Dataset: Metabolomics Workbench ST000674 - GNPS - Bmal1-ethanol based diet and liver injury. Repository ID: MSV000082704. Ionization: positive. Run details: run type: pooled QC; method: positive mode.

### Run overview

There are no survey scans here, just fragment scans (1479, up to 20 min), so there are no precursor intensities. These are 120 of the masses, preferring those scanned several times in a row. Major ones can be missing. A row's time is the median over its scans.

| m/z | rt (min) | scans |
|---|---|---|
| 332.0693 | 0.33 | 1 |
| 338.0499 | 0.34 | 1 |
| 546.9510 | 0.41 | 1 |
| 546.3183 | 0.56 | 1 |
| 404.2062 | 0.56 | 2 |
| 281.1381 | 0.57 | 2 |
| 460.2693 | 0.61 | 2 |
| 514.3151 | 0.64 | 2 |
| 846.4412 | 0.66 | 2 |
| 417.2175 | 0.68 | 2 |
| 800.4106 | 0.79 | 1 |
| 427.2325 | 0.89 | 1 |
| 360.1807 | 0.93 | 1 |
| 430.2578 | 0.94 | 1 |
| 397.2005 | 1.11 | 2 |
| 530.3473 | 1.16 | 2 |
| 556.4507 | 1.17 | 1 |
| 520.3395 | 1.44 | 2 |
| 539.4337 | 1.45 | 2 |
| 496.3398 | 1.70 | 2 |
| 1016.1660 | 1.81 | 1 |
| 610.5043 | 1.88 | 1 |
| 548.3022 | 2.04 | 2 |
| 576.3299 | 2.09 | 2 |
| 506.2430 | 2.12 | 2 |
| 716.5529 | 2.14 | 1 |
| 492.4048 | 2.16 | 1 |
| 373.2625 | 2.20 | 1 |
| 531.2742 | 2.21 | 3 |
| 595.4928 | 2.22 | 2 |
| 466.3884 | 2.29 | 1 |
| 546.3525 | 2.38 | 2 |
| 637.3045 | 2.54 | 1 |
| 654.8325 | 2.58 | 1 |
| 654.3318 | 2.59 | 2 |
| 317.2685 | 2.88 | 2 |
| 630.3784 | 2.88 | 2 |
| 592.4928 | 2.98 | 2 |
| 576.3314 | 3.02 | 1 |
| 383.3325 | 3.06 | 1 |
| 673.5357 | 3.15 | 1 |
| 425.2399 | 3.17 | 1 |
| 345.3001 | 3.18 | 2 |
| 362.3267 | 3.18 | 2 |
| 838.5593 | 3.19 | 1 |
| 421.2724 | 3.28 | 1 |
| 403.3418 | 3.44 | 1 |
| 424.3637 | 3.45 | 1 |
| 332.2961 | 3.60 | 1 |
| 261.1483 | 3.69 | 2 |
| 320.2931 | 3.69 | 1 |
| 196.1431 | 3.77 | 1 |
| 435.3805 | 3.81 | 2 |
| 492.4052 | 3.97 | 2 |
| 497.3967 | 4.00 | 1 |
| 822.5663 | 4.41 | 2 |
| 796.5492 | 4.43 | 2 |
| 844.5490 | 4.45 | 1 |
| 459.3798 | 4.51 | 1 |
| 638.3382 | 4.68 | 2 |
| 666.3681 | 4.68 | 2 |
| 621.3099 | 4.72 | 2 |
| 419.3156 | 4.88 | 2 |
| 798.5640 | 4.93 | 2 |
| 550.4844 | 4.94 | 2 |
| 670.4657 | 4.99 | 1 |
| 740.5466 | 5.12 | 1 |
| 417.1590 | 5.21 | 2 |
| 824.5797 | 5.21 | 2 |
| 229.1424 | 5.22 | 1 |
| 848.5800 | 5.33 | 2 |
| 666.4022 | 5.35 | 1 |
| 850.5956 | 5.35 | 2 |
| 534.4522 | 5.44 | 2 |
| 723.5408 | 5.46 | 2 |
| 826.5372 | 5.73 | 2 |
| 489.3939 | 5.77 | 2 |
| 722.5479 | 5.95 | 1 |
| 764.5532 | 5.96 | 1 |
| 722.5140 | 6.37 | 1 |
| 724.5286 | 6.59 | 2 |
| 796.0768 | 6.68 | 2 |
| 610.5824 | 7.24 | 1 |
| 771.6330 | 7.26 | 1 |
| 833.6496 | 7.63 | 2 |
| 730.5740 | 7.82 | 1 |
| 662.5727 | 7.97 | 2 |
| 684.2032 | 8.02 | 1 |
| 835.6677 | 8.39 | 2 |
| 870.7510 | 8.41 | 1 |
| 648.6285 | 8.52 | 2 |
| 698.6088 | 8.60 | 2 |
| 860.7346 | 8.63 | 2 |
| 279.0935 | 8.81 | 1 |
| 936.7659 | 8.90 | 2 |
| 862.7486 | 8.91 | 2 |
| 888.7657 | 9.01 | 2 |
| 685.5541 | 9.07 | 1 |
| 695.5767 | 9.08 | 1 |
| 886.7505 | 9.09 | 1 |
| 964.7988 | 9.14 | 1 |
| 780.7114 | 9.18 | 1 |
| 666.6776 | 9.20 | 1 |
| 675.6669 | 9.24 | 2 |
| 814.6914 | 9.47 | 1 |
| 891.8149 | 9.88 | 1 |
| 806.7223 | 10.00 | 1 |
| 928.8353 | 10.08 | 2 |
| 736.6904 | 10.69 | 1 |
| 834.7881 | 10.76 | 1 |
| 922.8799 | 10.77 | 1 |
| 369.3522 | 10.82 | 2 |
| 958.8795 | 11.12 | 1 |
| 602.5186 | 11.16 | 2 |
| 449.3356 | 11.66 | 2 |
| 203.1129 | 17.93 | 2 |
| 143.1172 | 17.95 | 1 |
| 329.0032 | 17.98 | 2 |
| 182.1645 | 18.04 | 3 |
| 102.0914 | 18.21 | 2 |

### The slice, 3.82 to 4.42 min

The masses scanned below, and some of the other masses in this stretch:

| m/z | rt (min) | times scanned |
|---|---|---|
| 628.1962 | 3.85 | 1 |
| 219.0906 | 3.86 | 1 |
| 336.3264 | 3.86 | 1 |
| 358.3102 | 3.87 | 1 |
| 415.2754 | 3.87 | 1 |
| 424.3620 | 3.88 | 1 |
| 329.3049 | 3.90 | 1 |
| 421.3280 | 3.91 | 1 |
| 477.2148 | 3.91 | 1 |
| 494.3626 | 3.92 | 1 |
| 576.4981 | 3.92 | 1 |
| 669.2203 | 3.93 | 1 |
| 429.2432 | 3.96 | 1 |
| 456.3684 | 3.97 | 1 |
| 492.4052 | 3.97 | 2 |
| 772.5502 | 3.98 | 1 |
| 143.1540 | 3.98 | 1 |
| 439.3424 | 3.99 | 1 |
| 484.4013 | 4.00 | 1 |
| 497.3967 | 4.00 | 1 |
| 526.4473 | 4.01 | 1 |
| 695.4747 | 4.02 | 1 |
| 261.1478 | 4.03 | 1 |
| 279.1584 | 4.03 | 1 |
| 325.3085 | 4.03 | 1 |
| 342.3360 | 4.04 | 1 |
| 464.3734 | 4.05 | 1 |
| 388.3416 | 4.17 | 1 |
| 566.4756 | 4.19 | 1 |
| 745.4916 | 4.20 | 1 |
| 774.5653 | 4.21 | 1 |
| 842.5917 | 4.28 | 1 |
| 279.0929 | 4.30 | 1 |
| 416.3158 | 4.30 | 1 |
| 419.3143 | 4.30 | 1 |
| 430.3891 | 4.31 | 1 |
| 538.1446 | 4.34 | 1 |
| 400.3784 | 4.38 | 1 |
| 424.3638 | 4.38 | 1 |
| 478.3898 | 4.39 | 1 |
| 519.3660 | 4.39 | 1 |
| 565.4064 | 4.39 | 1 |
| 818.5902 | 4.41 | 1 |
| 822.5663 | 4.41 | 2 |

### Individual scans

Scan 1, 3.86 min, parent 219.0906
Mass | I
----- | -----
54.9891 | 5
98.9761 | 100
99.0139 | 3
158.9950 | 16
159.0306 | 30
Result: Reads as metal adduct ion.

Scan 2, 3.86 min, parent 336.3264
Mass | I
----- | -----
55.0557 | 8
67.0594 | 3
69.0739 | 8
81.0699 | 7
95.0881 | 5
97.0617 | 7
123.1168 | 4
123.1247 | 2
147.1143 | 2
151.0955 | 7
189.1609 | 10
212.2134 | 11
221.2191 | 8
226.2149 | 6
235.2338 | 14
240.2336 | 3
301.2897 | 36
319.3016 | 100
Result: Losses from the precursor: NH3 to 319.3016, H2O + NH3 to 301.2897. Candidate ion formulas, none certain: C22H42NO+ 0.87. Top candidate: [M+H]+ of C22H41NO. If C22H42NO+: assigned product ions: 319.3016 C22H39O+, 301.2897 C22H37+, 123.1168 C9H15+, 81.0699 C6H9+. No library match.

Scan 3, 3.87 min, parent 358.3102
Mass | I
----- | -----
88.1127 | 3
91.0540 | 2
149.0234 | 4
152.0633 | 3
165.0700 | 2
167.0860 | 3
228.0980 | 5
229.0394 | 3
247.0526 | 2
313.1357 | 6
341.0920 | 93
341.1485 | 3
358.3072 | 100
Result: Ion formula C22H41NNaO+; adduct and structure open. Another ion of the same compound would help confirm this.

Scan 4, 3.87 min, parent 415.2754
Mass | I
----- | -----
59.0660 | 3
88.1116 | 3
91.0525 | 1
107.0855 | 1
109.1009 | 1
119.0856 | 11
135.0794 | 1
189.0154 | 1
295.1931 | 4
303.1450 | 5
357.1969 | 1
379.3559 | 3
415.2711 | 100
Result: By mass alone: 119.0856 C9H11+, 107.0855 C8H11+, 88.1116 C5H14N+. No confident formula. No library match.

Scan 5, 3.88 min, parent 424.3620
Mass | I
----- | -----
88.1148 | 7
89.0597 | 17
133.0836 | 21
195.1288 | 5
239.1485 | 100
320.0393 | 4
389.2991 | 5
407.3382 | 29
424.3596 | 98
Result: Losses from the precursor: NH3 to 407.3382. By mass alone: 89.0597 C4H9O2+. No confident formula. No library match.

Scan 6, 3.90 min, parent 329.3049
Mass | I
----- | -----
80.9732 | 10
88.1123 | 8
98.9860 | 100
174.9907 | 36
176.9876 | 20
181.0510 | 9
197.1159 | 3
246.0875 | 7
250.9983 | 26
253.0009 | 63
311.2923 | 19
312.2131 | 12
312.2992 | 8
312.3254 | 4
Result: Ion C20H41O3+, likely [M+H]+ of C20H40O3; structure open. Some main peaks are unassigned, so the spectrum may be mixed.

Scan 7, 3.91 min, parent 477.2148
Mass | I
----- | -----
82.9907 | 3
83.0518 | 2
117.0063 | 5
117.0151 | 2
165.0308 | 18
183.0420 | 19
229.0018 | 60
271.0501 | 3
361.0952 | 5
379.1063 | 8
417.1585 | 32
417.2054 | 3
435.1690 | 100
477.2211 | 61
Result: Best ion formula, uncertain: C22H39O7P2+.
Assigned peaks:
- 165.0308 C5H10O4P+
- 229.0018 C5H11O6P2+
- 361.0952 C15H23O6P2+
- 379.1063 C15H25O7P2+
- 417.1585 C19H31O6P2+
- 435.1690 C19H33O7P2+
- 477.2211 precursor

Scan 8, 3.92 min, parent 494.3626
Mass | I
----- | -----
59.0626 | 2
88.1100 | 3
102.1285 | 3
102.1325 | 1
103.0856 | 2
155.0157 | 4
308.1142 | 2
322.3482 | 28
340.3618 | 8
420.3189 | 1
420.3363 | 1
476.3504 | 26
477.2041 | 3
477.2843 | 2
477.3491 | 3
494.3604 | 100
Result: Losses from the precursor: H2O to 476.3504. By mass alone: 103.0856 C4H11N2O+, 102.1285 C6H16N+. No confident formula. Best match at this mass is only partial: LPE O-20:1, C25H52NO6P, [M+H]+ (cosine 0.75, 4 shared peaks).

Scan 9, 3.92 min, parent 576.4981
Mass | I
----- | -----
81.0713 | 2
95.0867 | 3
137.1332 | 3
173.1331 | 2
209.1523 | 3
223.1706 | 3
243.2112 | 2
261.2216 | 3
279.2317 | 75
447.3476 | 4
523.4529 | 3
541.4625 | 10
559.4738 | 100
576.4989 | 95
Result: Ion C36H66NO4+, likely [M+NH4]+ of C36H62O4; structure open. Likely class: Fatty Acyls.
Assigned peaks:
- 279.2317 C18H31O2+
- 541.4625 C36H61O3+
- 559.4738 C36H63O4+
- 576.4989 precursor

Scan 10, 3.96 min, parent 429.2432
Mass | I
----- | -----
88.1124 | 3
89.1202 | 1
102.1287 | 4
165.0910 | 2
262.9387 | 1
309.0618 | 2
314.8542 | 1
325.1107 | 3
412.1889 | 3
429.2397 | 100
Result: By mass alone: 102.1287 C6H16N+, 88.1124 C5H14N+. No confident formula. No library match.

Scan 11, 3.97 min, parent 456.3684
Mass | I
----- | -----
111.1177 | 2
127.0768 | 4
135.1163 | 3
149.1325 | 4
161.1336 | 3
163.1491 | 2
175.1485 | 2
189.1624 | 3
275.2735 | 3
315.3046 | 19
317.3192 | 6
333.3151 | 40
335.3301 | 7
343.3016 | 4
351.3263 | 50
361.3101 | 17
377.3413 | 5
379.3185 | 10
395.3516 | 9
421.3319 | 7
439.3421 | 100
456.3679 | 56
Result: Ion C26H50NO5+, likely [M+NH4]+ of C26H46O5; structure open. Likely class: Fatty Acyls.
Assigned peaks:
- 127.0768 C7H11O2+
- 315.3046 C23H39+
- 317.3192 C23H41+
- 333.3151 C23H41O+
- 335.3301 C23H43O+
- 351.3263 C23H43O2+
- 361.3101 C24H41O2+
- 377.3413 C25H45O2+
- 395.3516 C25H47O3+
- 421.3319 C26H45O4+
- 439.3421 C26H47O5+
- 456.3679 precursor
Structure candidates for C26H46O5 [M+NH4]+, most likely first:
- CCCCCCCCCCCCCCCCCC=C1CC(CO)(COC(C)=O)OC1=O: 0.46
- something else: 0.54

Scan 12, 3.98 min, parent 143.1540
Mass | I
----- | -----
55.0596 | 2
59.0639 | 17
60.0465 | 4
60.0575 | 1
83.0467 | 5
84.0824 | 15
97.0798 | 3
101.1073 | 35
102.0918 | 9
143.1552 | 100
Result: Best ion formula, uncertain: C8H19N2+. This spectrum alone may not be enough to confirm it.

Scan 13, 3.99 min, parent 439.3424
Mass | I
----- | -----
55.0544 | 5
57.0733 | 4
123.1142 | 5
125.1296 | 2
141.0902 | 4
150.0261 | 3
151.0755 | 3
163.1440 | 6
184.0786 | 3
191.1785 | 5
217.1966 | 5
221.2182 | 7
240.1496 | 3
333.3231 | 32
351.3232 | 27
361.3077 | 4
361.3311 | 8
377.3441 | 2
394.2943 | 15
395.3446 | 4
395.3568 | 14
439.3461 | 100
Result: Comes out with scan 11, and the two masses fit one molecule, C26H46O5, as [M+NH4]+ there and [M+H]+ here. The ion is then C26H47O5+.

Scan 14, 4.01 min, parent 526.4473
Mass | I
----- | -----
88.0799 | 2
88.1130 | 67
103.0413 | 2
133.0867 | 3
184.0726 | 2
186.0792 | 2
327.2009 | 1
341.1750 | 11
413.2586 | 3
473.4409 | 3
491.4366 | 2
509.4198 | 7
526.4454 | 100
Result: Losses from the precursor: NH3 to 509.4198. By mass alone: 88.1130 C5H14N+. Candidate ion formulas, none certain: C31H60NO5+ 0.77. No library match.

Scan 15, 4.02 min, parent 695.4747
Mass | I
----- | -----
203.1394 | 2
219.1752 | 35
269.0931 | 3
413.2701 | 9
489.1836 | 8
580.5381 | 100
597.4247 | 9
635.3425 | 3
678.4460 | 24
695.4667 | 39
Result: Best ion formula, uncertain: C40H63N4O6+.

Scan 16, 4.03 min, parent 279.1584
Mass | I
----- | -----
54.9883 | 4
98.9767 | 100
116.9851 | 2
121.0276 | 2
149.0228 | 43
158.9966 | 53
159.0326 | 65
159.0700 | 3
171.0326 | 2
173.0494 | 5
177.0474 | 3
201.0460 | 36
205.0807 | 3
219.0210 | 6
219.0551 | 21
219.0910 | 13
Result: Best ion formula, uncertain: C16H23O4+. May be an in-source fragment. Some main peaks are unassigned, so the spectrum may be mixed.

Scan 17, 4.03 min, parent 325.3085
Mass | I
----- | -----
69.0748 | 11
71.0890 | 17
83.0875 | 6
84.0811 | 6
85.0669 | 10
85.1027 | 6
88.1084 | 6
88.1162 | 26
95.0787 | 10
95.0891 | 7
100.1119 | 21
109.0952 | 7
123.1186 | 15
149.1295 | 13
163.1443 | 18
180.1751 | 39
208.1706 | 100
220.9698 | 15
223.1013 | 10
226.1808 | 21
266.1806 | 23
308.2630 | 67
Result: Best ion formula, uncertain: C21H41O2+. A better scan would help confirm this.

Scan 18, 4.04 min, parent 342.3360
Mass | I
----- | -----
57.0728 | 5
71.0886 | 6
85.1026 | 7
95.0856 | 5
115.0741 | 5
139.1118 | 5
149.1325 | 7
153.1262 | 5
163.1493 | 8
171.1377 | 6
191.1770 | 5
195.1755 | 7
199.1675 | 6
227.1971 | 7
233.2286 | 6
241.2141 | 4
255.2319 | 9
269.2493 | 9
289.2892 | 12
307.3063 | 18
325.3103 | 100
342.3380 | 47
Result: Ion formula C21H44NO2+; adduct and structure open.
Assigned peaks:
- 85.1026 C6H13+
- 95.0856 C7H11+
- 139.1118 C9H15O+
- 149.1325 C11H17+
- 163.1493 C12H19+
- 171.1377 C10H19O2+
- 255.2319 C16H31O2+
- 269.2493 C17H33O2+
- 289.2892 C21H37+
- 325.3103 C21H41O2+
- 342.3380 precursor
Structure candidates for C21H40O2 [M+NH4]+, most likely first:
- 10-[(1R,2S)-2-octylcyclopropyl]decanoic acid, CCCCCCCCC1CC1CCCCCCCCCC(=O)O: 0.10
- something else: 0.90

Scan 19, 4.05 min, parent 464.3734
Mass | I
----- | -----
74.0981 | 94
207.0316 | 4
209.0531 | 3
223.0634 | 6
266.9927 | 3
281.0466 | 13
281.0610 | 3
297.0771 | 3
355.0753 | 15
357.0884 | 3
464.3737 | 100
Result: Best ion formula, uncertain: C28H50NO4+. A better scan would help confirm this. Some main peaks are unassigned, so the spectrum may be mixed.

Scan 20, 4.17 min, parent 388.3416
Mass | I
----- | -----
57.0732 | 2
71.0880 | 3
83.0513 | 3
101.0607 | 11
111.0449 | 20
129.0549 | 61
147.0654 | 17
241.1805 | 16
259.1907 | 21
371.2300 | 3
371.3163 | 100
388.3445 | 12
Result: Ion formula C22H46NO4+; adduct and structure open. Likely class: Fatty Acyls.
Assigned peaks:
- 101.0607 C5H9O2+
- 111.0449 C6H7O2+
- 129.0549 C6H9O3+
- 147.0654 C6H11O4+
- 259.1907 C14H27O4+
- 371.3163 C22H43O4+
- 388.3445 precursor

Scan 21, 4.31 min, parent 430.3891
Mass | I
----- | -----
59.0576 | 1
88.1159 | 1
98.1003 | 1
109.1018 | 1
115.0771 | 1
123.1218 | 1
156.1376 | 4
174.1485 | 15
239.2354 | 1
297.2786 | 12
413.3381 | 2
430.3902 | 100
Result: Ion C25H52NO4+, likely [M+H]+ of C25H51NO4; structure open. Likely class: Fatty Acyls.
Assigned peaks:
- 109.1018 C8H13+
- 156.1376 C9H18NO+
- 174.1485 C9H20NO2+
- 297.2786 C19H37O2+
- 430.3902 precursor
Structure candidates for C25H51NO4 [M+H]+, most likely first:
- CCCCCCCCCCCCCCCC(=O)OC(C)CN(CC(C)O)CC(C)O (in silico): 0.17
- something else: 0.83

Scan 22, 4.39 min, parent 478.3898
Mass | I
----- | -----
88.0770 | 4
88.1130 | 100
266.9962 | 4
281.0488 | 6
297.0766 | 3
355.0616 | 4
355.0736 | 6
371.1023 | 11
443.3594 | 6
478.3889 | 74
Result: Ion formula C29H52NO4+; adduct and structure open. Another ion of the same compound would help confirm this.

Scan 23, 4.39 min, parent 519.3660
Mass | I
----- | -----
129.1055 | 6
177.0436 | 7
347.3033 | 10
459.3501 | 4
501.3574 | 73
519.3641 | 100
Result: Losses from the precursor: H2O to 501.3574. No confident formula. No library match.

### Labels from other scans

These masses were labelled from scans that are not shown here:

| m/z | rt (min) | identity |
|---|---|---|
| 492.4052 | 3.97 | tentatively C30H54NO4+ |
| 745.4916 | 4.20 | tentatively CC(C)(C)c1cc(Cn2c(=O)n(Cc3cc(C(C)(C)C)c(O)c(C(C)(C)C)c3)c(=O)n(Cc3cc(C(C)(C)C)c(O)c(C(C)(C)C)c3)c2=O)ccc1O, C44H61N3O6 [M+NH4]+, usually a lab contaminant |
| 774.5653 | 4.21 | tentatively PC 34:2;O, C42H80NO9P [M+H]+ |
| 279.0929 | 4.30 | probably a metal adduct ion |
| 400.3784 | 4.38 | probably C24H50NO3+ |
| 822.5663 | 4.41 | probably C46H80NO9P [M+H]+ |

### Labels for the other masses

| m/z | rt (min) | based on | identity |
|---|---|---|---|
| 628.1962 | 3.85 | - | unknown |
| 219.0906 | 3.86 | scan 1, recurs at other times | probably a metal adduct ion (perhaps background, or a peak's tail) |
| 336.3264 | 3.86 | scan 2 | unknown |
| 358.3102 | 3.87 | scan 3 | probably C22H41NNaO+ |
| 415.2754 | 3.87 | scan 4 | unknown |
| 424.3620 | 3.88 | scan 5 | unknown |
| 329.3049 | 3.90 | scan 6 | probably C20H40O3 [M+H]+ (the spectrum may be mixed) |
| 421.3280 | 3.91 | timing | probably [M+H-H2O]+ of the molecule that gives 456.3684 (C26H46O5) |
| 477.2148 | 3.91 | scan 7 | tentatively C22H39O7P2+ |
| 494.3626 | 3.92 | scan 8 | unknown |
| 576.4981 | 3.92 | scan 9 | probably C36H62O4 [M+NH4]+ |
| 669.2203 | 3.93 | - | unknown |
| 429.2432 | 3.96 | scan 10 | unknown |
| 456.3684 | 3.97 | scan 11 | probably C26H46O5 [M+NH4]+ |
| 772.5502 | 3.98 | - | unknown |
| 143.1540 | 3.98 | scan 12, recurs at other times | tentatively C8H19N2+ (perhaps background, or a peak's tail) |
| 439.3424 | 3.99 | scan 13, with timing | probably [M+H]+ of the molecule that gives 456.3684 (C26H46O5) |
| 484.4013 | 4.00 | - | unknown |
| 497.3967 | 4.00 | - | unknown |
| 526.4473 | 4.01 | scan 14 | unknown |
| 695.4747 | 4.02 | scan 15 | tentatively C40H63N4O6+ |
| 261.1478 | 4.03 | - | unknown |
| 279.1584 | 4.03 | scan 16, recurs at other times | tentatively C16H23O4+ (the spectrum may be mixed) (perhaps background, or a peak's tail) |
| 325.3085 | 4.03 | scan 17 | tentatively C21H41O2+ |
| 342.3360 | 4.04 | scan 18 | C21H44NO2+ |
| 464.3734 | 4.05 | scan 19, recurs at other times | tentatively C28H50NO4+ (the spectrum may be mixed) (perhaps background, or a peak's tail) |
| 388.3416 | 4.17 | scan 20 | C22H46NO4+ |
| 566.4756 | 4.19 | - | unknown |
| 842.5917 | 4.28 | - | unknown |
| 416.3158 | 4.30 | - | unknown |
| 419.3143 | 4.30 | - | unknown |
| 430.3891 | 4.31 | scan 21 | probably C25H51NO4 [M+H]+ |
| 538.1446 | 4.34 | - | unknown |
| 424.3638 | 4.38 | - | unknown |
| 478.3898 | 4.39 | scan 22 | probably C29H52NO4+ |
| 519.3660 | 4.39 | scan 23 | unknown |
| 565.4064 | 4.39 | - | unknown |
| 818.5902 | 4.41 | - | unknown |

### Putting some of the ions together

- At 3.97 min, 3 masses probably come from one molecule, C26H46O5: 456.3684 [M+NH4]+, 439.3424 [M+H]+ and 421.3280 [M+H-H2O]+.